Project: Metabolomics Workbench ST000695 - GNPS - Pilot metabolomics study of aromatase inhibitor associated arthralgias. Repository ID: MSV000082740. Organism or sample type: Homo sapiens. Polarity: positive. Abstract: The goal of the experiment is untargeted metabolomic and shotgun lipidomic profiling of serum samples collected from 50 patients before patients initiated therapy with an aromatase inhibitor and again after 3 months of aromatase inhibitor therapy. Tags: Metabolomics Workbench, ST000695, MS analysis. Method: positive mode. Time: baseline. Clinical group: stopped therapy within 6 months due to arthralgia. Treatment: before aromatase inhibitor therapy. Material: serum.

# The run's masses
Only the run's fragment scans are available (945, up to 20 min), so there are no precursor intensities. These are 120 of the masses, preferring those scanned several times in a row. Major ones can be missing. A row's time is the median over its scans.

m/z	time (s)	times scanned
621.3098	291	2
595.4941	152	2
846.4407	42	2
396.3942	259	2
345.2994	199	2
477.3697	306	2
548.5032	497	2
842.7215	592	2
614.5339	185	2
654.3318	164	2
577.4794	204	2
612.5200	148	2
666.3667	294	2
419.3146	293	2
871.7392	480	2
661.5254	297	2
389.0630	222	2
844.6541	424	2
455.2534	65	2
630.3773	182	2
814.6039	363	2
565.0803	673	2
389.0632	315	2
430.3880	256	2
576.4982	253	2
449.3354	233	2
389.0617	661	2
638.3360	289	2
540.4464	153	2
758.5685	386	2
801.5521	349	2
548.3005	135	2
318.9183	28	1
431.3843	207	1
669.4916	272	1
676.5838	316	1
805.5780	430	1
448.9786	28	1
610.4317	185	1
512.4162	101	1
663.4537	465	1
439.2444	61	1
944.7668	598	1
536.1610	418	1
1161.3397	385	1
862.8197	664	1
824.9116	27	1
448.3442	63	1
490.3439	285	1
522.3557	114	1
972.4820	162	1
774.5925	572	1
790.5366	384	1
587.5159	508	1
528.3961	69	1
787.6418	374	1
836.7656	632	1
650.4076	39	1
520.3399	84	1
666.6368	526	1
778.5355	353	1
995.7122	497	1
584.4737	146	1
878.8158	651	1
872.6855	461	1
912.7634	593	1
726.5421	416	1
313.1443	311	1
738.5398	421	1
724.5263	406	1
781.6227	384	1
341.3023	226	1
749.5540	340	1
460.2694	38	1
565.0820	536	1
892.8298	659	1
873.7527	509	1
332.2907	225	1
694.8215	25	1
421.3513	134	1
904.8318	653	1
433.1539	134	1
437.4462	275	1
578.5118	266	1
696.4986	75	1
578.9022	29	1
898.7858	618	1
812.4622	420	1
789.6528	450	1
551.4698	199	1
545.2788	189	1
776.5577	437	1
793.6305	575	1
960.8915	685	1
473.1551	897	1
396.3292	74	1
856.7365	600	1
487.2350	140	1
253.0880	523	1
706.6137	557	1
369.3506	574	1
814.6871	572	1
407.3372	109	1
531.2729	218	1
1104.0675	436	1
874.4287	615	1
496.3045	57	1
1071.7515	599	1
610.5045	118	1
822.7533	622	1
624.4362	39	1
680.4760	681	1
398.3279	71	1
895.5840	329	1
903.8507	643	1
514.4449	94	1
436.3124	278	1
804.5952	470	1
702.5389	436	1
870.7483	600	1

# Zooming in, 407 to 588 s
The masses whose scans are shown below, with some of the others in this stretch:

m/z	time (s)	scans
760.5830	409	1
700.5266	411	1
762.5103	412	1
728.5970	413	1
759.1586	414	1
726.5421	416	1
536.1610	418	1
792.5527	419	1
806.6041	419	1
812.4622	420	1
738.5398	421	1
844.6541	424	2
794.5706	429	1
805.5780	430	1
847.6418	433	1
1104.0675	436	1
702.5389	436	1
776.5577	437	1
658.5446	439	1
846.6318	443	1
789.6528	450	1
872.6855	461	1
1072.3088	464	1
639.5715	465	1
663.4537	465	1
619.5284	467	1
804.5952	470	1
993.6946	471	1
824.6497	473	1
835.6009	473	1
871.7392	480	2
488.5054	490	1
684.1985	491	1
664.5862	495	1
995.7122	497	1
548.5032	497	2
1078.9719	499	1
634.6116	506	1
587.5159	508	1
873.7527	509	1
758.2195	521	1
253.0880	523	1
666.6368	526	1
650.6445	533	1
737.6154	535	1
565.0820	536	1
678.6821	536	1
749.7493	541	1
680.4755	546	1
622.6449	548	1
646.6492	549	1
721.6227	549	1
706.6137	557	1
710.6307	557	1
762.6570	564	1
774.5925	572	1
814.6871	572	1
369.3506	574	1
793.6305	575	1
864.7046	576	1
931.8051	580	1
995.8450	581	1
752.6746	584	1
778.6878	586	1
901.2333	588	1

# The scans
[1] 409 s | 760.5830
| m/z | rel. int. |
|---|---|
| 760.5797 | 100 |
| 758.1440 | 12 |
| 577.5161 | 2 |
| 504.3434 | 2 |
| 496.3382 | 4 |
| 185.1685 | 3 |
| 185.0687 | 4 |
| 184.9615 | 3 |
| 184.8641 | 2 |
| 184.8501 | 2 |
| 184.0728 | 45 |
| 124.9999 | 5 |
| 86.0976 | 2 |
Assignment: [M+H]+ of PC 34:1, C42H82NO8P (rule-based lipid annotation).
Assigned peaks:
86.0976 = C5H12N+
124.9999 = C2H6O4P+
184.0728 = C5H15NO4P+
496.3382 = C24H51NO7P+
760.5797 = precursor

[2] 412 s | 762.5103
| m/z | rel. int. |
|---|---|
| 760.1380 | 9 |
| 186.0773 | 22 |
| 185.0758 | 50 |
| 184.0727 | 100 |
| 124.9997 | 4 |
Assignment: Best ion formula, uncertain: C41H74NNaO8P+. (p = 0.78) Likely class: Glycerophospholipids.

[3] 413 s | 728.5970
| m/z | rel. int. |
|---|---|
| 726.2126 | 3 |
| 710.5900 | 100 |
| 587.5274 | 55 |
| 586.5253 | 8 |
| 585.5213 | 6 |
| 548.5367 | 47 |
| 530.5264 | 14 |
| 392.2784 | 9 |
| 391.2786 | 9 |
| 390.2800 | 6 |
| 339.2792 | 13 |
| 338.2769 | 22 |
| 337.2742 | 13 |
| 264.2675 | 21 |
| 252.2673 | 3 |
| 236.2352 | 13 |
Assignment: C42H82NO8+; most likely C42H81NO8 as [M+H]+. No structure assigned. (p = 0.88). Likely class: Sphingolipids.
Assigned peaks:
264.2675 = C18H34N+
337.2742 = C21H37O3+
390.2800 = C27H36NO+
392.2784 = C23H38NO4+
530.5264 = C36H68NO+
548.5367 = C36H70NO2+
585.5213 = C39H69O3+
587.5274 = C35H71O6+
710.5900 = C42H80NO7+ (H2O lost)

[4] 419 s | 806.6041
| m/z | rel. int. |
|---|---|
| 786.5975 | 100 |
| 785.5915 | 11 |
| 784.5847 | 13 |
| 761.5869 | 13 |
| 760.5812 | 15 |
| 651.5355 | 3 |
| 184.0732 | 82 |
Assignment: Precursor ion composition C47H85NO7P+; no structure assigned.
Assigned peaks:
184.0732 = C5H15NO4P+
760.5812 = C46H81O6P+•
761.5869 = C46H82O6P+ (CH3NO lost)

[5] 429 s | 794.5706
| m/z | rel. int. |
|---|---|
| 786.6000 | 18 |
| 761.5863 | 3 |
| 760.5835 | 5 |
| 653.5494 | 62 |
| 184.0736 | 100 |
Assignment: Best ion formula, uncertain: C45H81NO8P+. (p = 0.89). Likely class: Glycerophospholipids.
Assigned peaks:
184.0736 = C5H15NO4P+

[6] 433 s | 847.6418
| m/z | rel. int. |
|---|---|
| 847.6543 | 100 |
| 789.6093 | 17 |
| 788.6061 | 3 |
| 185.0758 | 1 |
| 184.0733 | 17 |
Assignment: Tentatively the lipid PC O-42:7 (C50H88NO7P, [M+H]+). What was isolated is the M+1 isotope of that ion. (p = 0.58)

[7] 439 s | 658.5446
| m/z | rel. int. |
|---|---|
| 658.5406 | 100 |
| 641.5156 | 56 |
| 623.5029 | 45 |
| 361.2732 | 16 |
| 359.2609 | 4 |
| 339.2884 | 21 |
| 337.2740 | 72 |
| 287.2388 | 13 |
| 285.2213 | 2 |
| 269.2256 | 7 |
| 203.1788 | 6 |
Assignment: Best ion formula, uncertain: C41H72NO5+.
Assigned peaks:
203.1788 = C15H23+
269.2256 = C20H29+
287.2388 = C20H31O+
337.2740 = C21H37O3+
339.2884 = C21H39O3+
361.2732 = C23H37O3+
623.5029 = C41H67O4+ (H2O + NH3 lost)
641.5156 = C41H69O5+ (NH3 lost)
658.5406 = precursor

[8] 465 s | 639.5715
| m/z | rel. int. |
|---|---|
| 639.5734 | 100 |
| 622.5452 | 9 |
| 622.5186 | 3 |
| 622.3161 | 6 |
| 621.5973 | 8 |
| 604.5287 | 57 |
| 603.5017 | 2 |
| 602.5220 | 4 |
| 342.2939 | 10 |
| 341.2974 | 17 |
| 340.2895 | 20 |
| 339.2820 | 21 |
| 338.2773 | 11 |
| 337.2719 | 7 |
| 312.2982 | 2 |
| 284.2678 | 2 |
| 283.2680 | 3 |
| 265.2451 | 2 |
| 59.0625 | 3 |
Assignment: Best ion formula, uncertain: C39H76NO5+. What was isolated is the M+1 isotope of that ion.

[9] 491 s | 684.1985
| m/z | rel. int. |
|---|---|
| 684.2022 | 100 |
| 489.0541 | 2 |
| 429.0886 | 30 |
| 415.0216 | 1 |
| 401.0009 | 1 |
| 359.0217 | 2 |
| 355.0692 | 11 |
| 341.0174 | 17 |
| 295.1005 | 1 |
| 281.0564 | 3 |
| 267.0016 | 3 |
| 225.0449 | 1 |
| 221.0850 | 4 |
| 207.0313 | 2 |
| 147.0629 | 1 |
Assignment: Reads as siloxane background ion. (p = 0.95)

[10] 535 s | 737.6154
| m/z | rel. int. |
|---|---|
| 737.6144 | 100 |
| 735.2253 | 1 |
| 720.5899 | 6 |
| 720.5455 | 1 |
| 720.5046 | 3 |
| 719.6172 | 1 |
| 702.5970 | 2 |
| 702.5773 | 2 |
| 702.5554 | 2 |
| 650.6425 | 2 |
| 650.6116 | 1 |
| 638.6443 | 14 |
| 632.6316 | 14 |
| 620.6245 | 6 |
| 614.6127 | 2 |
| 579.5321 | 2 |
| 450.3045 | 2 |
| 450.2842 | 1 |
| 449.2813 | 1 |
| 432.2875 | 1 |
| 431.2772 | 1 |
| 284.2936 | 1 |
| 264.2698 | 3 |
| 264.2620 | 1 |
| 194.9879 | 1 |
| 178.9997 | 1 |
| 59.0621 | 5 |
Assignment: Precursor loses NH3 to 720.5899, H2O + NH3 to 702.5773.

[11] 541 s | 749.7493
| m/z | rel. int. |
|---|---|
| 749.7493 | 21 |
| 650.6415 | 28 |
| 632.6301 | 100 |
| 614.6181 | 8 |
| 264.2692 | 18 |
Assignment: [M+NH4]+ of Cer 48:2;O2, C48H93NO3. (p = 0.91).
Assigned peaks:
264.2692 = C18H34N+
632.6301 = C42H82NO2+
650.6415 = C42H84NO3+ (C6H13N lost)
749.7493 = precursor

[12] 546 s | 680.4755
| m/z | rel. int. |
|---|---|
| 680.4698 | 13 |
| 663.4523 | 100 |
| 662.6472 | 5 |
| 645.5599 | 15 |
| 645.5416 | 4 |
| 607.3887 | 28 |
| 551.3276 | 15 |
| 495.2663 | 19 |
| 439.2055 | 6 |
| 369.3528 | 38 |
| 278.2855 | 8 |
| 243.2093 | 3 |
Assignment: Likely Tris(2,4-di-tert-butylphenyl)phosphate, CC(C)(C)c1ccc(OP(=O)(Oc2ccc(C(C)(C)C)cc2C(C)(C)C)Oc2ccc(C(C)(C)C)cc2C(C)(C)C)c(C(C)(C)C)c1 or a close isomer (C42H63O4P, [M+NH4]+). (p = 0.74). Likely class: Organic phosphoric acids and derivatives.
Assigned peaks:
278.2855 = C19H36N+
369.3528 = C27H45+
439.2055 = C26H32O4P+
495.2663 = C30H40O4P+
551.3276 = C34H48O4P+
607.3887 = C38H56O4P+ (C4H11N lost)
663.4523 = C42H64O4P+ (NH3 lost)
Possible structures for C42H63O4P [M+NH4]+ (probability):
Tris(2,4-di-tert-butylphenyl)phosphate, CC(C)(C)c1ccc(OP(=O)(Oc2ccc(C(C)(C)C)cc2C(C)(C)C)Oc2ccc(C(C)(C)C)cc2C(C)(C)C)c(C(C)(C)C)c1: 35%
tris(3,5-ditert-butylphenyl) phosphate, CC(C)(C)c1cc(OP(=O)(Oc2cc(C(C)(C)C)cc(C(C)(C)C)c2)Oc2cc(C(C)(C)C)cc(C(C)(C)C)c2)cc(C(C)(C)C)c1: 4%
none of these: 61%

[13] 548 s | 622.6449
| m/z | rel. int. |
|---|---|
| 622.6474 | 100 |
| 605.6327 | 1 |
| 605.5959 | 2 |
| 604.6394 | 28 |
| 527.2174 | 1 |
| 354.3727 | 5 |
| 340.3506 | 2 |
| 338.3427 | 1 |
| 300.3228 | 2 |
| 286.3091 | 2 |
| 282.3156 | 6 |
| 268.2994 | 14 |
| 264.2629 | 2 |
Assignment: C41H84NO2+; most likely C41H83NO2 as [M+H]+. No structure assigned. (p = 0.97).
Assigned peaks:
268.2994 = C18H38N+
282.3156 = C19H40N+
286.3091 = C18H40NO+
354.3727 = C23H48NO+
604.6394 = C41H82NO+ (H2O lost)
622.6474 = precursor
Possible structures for C41H83NO2 [M+H]+ (probability):
CCCCCCCCCCCCCCCCCCCCCCC(=O)NC(C)C(O)CCCCCCCCCCCCCCC (in silico): 11%
none of these: 89%

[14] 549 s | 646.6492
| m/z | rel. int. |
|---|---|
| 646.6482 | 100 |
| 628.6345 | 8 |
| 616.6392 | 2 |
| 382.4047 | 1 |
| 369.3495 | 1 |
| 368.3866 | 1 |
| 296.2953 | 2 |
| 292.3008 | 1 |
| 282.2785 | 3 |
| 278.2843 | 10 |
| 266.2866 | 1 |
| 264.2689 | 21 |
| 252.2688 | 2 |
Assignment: Composition C43H84NO2+; not identified further. (p = 0.99). Likely class: Sphingolipids.
Assigned peaks:
252.2688 = C17H34N+
264.2689 = C18H34N+
266.2866 = C18H36N+
278.2843 = C19H36N+
282.2785 = C18H36NO+
292.3008 = C20H38N+
296.2953 = C19H38NO+
382.4047 = C25H52NO+
616.6392 = C42H82NO+ (CH2O lost)
646.6482 = precursor

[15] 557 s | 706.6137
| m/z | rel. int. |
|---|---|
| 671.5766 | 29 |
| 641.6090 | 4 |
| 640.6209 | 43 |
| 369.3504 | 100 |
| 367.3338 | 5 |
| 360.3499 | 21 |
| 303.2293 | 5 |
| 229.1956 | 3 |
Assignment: Composition C47H80NO3+; not identified further. (p = 0.99). Likely class: Steroids and steroid derivatives.
Assigned peaks:
360.3499 = C21H46NO3+
367.3338 = C27H43+
369.3504 = C27H45+
671.5766 = C47H75O2+ (H2O + NH3 lost)

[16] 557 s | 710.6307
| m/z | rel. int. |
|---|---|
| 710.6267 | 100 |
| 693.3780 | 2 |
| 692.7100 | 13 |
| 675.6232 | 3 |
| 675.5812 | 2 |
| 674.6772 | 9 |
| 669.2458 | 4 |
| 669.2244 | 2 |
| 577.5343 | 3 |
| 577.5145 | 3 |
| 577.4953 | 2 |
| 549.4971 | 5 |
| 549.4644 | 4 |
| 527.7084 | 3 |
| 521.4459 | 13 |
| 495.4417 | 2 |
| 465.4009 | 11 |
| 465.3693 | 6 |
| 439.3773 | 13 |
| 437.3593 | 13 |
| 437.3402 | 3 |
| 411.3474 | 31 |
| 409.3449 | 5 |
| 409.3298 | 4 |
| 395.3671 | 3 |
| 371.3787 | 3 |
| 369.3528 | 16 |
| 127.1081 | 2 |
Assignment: Composition C43H84NO6+; not identified further. (p = 0.90). Likely class: Glycerolipids.
Assigned peaks:
369.3528 = C27H45+
409.3298 = C25H45O4+
411.3474 = C25H47O4+
439.3773 = C27H51O4+
495.4417 = C31H59O4+
521.4459 = C32H59NO4+•
577.5343 = C41H69O+
710.6267 = precursor

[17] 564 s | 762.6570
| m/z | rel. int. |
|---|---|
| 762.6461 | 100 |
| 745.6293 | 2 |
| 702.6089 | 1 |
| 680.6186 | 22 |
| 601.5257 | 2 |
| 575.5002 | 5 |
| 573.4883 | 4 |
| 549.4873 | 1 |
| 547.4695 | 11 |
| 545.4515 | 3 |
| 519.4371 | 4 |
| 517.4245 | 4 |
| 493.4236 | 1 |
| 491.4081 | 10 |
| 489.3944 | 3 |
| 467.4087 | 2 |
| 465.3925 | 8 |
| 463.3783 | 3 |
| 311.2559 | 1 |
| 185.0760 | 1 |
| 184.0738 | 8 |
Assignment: Level 4: C47H88NO6+.
Assigned peaks:
463.3783 = C29H51O4+
465.3925 = C29H53O4+
467.4087 = C29H55O4+
489.3944 = C31H53O4+
491.4081 = C31H55O4+
493.4236 = C31H57O4+
517.4245 = C33H57O4+
547.4695 = C35H63O4+
573.4883 = C37H65O4+
575.5002 = C37H67O4+
680.6186 = C42H82NO5+ (C5H6O lost)
702.6089 = C44H80NO5+ (C3H8O lost)

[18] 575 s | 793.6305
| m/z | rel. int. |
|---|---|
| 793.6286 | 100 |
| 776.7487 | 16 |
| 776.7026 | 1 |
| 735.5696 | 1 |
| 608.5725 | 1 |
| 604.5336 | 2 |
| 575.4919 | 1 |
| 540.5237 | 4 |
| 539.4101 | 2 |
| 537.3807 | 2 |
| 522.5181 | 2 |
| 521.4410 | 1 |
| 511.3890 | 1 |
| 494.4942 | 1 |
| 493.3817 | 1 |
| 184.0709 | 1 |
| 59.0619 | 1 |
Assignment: Composition C49H86NaO6+; not identified further. This ion alone may not settle the call.

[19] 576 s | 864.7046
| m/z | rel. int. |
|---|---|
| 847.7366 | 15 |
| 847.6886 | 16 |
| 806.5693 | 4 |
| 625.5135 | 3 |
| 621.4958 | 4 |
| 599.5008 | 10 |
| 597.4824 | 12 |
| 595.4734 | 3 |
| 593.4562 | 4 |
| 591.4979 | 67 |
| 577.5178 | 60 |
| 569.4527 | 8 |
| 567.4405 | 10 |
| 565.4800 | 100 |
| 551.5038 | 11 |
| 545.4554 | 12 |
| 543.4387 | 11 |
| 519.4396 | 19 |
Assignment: Best ion formula, uncertain: C55H94NO6+.
Assigned peaks:
519.4396 = C33H59O4+
543.4387 = C35H59O4+
545.4554 = C35H61O4+
551.5038 = C35H67O4+
565.4800 = C35H65O5+
567.4405 = C37H59O4+
577.5178 = C37H69O4+
591.4979 = C37H67O5+
599.5008 = C39H67O4+
847.6886 = C55H91O6+ (NH3 lost)

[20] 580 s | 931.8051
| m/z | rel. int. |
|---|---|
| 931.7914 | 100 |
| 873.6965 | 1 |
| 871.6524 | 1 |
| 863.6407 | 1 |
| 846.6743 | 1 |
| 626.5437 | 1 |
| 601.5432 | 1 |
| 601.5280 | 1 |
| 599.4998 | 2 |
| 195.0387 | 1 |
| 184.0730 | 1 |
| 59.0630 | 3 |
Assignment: Composition C57H107N2O7+; not identified further. This ion alone may not settle the call.

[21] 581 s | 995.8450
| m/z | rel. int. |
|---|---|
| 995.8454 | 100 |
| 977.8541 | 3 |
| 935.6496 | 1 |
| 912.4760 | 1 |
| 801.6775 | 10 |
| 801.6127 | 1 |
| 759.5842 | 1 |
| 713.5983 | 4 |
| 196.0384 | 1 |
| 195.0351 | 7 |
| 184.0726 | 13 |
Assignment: Best ion formula, uncertain: C59H116N2O7P+.
Assigned peaks:
184.0726 = C5H15NO4P+
713.5983 = C41H82N2O5P+
801.6775 = C47H94O7P+
995.8454 = precursor

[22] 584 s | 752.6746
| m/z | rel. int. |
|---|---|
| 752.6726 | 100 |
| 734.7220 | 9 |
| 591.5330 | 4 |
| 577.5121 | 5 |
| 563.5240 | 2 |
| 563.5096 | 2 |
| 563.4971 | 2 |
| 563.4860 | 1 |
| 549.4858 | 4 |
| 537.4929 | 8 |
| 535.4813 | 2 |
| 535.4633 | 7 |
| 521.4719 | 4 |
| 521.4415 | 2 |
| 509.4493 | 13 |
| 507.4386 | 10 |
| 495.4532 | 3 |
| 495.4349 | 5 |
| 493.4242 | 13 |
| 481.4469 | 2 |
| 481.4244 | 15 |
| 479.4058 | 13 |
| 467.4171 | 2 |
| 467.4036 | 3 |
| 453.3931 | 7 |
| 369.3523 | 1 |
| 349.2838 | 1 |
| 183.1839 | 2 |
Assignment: Composition C46H90NO6+; not identified further. This scan alone may not settle the call.

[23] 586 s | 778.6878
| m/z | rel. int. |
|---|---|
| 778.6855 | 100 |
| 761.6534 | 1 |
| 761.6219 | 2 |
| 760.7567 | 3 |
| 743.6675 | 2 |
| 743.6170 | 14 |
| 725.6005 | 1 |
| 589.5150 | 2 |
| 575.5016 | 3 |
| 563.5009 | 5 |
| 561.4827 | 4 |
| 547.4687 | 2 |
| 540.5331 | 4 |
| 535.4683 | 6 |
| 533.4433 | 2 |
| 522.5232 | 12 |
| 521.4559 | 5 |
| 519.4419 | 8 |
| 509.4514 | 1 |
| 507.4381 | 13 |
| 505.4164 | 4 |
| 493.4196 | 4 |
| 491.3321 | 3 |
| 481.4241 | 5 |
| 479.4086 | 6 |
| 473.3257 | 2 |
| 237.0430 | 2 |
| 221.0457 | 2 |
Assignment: The ion is best explained as C48H92NO6+.
Assigned peaks:
479.4086 = C30H55O4+
481.4241 = C30H57O4+
505.4164 = C31H55NO4+•
507.4381 = C32H59O4+
519.4419 = C33H59O4+
521.4559 = C33H61O4+
522.5232 = C34H68NO2+
533.4433 = C33H59NO4+•
540.5331 = C34H70NO3+
547.4687 = C35H63O4+
563.5009 = C36H67O4+
575.5016 = C37H67O4+
778.6855 = precursor

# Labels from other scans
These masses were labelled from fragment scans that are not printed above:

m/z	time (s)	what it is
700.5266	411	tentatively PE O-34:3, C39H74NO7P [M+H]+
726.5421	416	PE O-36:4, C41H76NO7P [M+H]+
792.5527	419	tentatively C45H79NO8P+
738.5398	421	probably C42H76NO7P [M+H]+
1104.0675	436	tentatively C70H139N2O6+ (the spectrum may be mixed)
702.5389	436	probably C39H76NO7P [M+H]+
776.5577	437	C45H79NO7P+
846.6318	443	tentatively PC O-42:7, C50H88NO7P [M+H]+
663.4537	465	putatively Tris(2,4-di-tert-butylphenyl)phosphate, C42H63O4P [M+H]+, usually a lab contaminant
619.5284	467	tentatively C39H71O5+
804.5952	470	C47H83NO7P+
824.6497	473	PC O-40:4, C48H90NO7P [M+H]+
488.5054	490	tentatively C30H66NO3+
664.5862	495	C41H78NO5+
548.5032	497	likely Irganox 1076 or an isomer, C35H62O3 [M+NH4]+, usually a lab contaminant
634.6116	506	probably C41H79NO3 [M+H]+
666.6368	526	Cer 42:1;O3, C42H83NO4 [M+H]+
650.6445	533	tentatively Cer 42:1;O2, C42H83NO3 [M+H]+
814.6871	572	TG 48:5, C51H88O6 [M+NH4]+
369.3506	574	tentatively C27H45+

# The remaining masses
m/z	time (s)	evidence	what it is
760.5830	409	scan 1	PC 34:1, C42H82NO8P [M+H]+
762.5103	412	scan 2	tentatively C41H74NNaO8P+
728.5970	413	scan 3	probably C42H81NO8 [M+H]+
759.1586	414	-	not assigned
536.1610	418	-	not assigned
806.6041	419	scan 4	C47H85NO7P+
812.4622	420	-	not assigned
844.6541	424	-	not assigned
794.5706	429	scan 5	tentatively C45H81NO8P+
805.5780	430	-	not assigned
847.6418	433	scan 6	perhaps an isotope peak of C50H89NO7P+
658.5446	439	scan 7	tentatively C41H72NO5+
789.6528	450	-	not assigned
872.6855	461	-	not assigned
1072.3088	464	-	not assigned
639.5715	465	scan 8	perhaps an isotope peak of C39H76NO5+
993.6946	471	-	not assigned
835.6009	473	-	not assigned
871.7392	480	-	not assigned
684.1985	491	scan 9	probably a siloxane background ion
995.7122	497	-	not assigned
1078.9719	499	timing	probably [2M+NH4]+ of the molecule that gives 548.5032 (likely Irganox 1076 or an isomer), usually a lab contaminant
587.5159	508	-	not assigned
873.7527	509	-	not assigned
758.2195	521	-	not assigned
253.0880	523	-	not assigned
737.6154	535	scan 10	not assigned
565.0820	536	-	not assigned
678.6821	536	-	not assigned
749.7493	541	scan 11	Cer 48:2;O2, C48H93NO3 [M+NH4]+
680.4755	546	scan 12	likely Tris(2,4-di-tert-butylphenyl)phosphate or an isomer, C42H63O4P [M+NH4]+, usually a lab contaminant
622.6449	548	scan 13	probably C41H83NO2 [M+H]+
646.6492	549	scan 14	C43H84NO2+
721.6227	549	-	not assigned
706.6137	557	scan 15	C47H80NO3+
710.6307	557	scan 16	C43H84NO6+
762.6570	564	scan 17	C47H88NO6+
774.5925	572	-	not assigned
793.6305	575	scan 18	probably C49H86NaO6+
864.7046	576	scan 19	tentatively C55H94NO6+
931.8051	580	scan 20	probably C57H107N2O7+
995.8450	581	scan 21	tentatively C59H116N2O7P+
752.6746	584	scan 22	probably C46H90NO6+
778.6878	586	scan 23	C48H92NO6+
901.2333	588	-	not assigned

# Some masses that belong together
- At 497 s, 2 masses probably come from one molecule, likely Irganox 1076 or an isomer (C35H62O3), usually a lab contaminant: 548.5032 [M+NH4]+ and 1078.9719 [2M+NH4]+.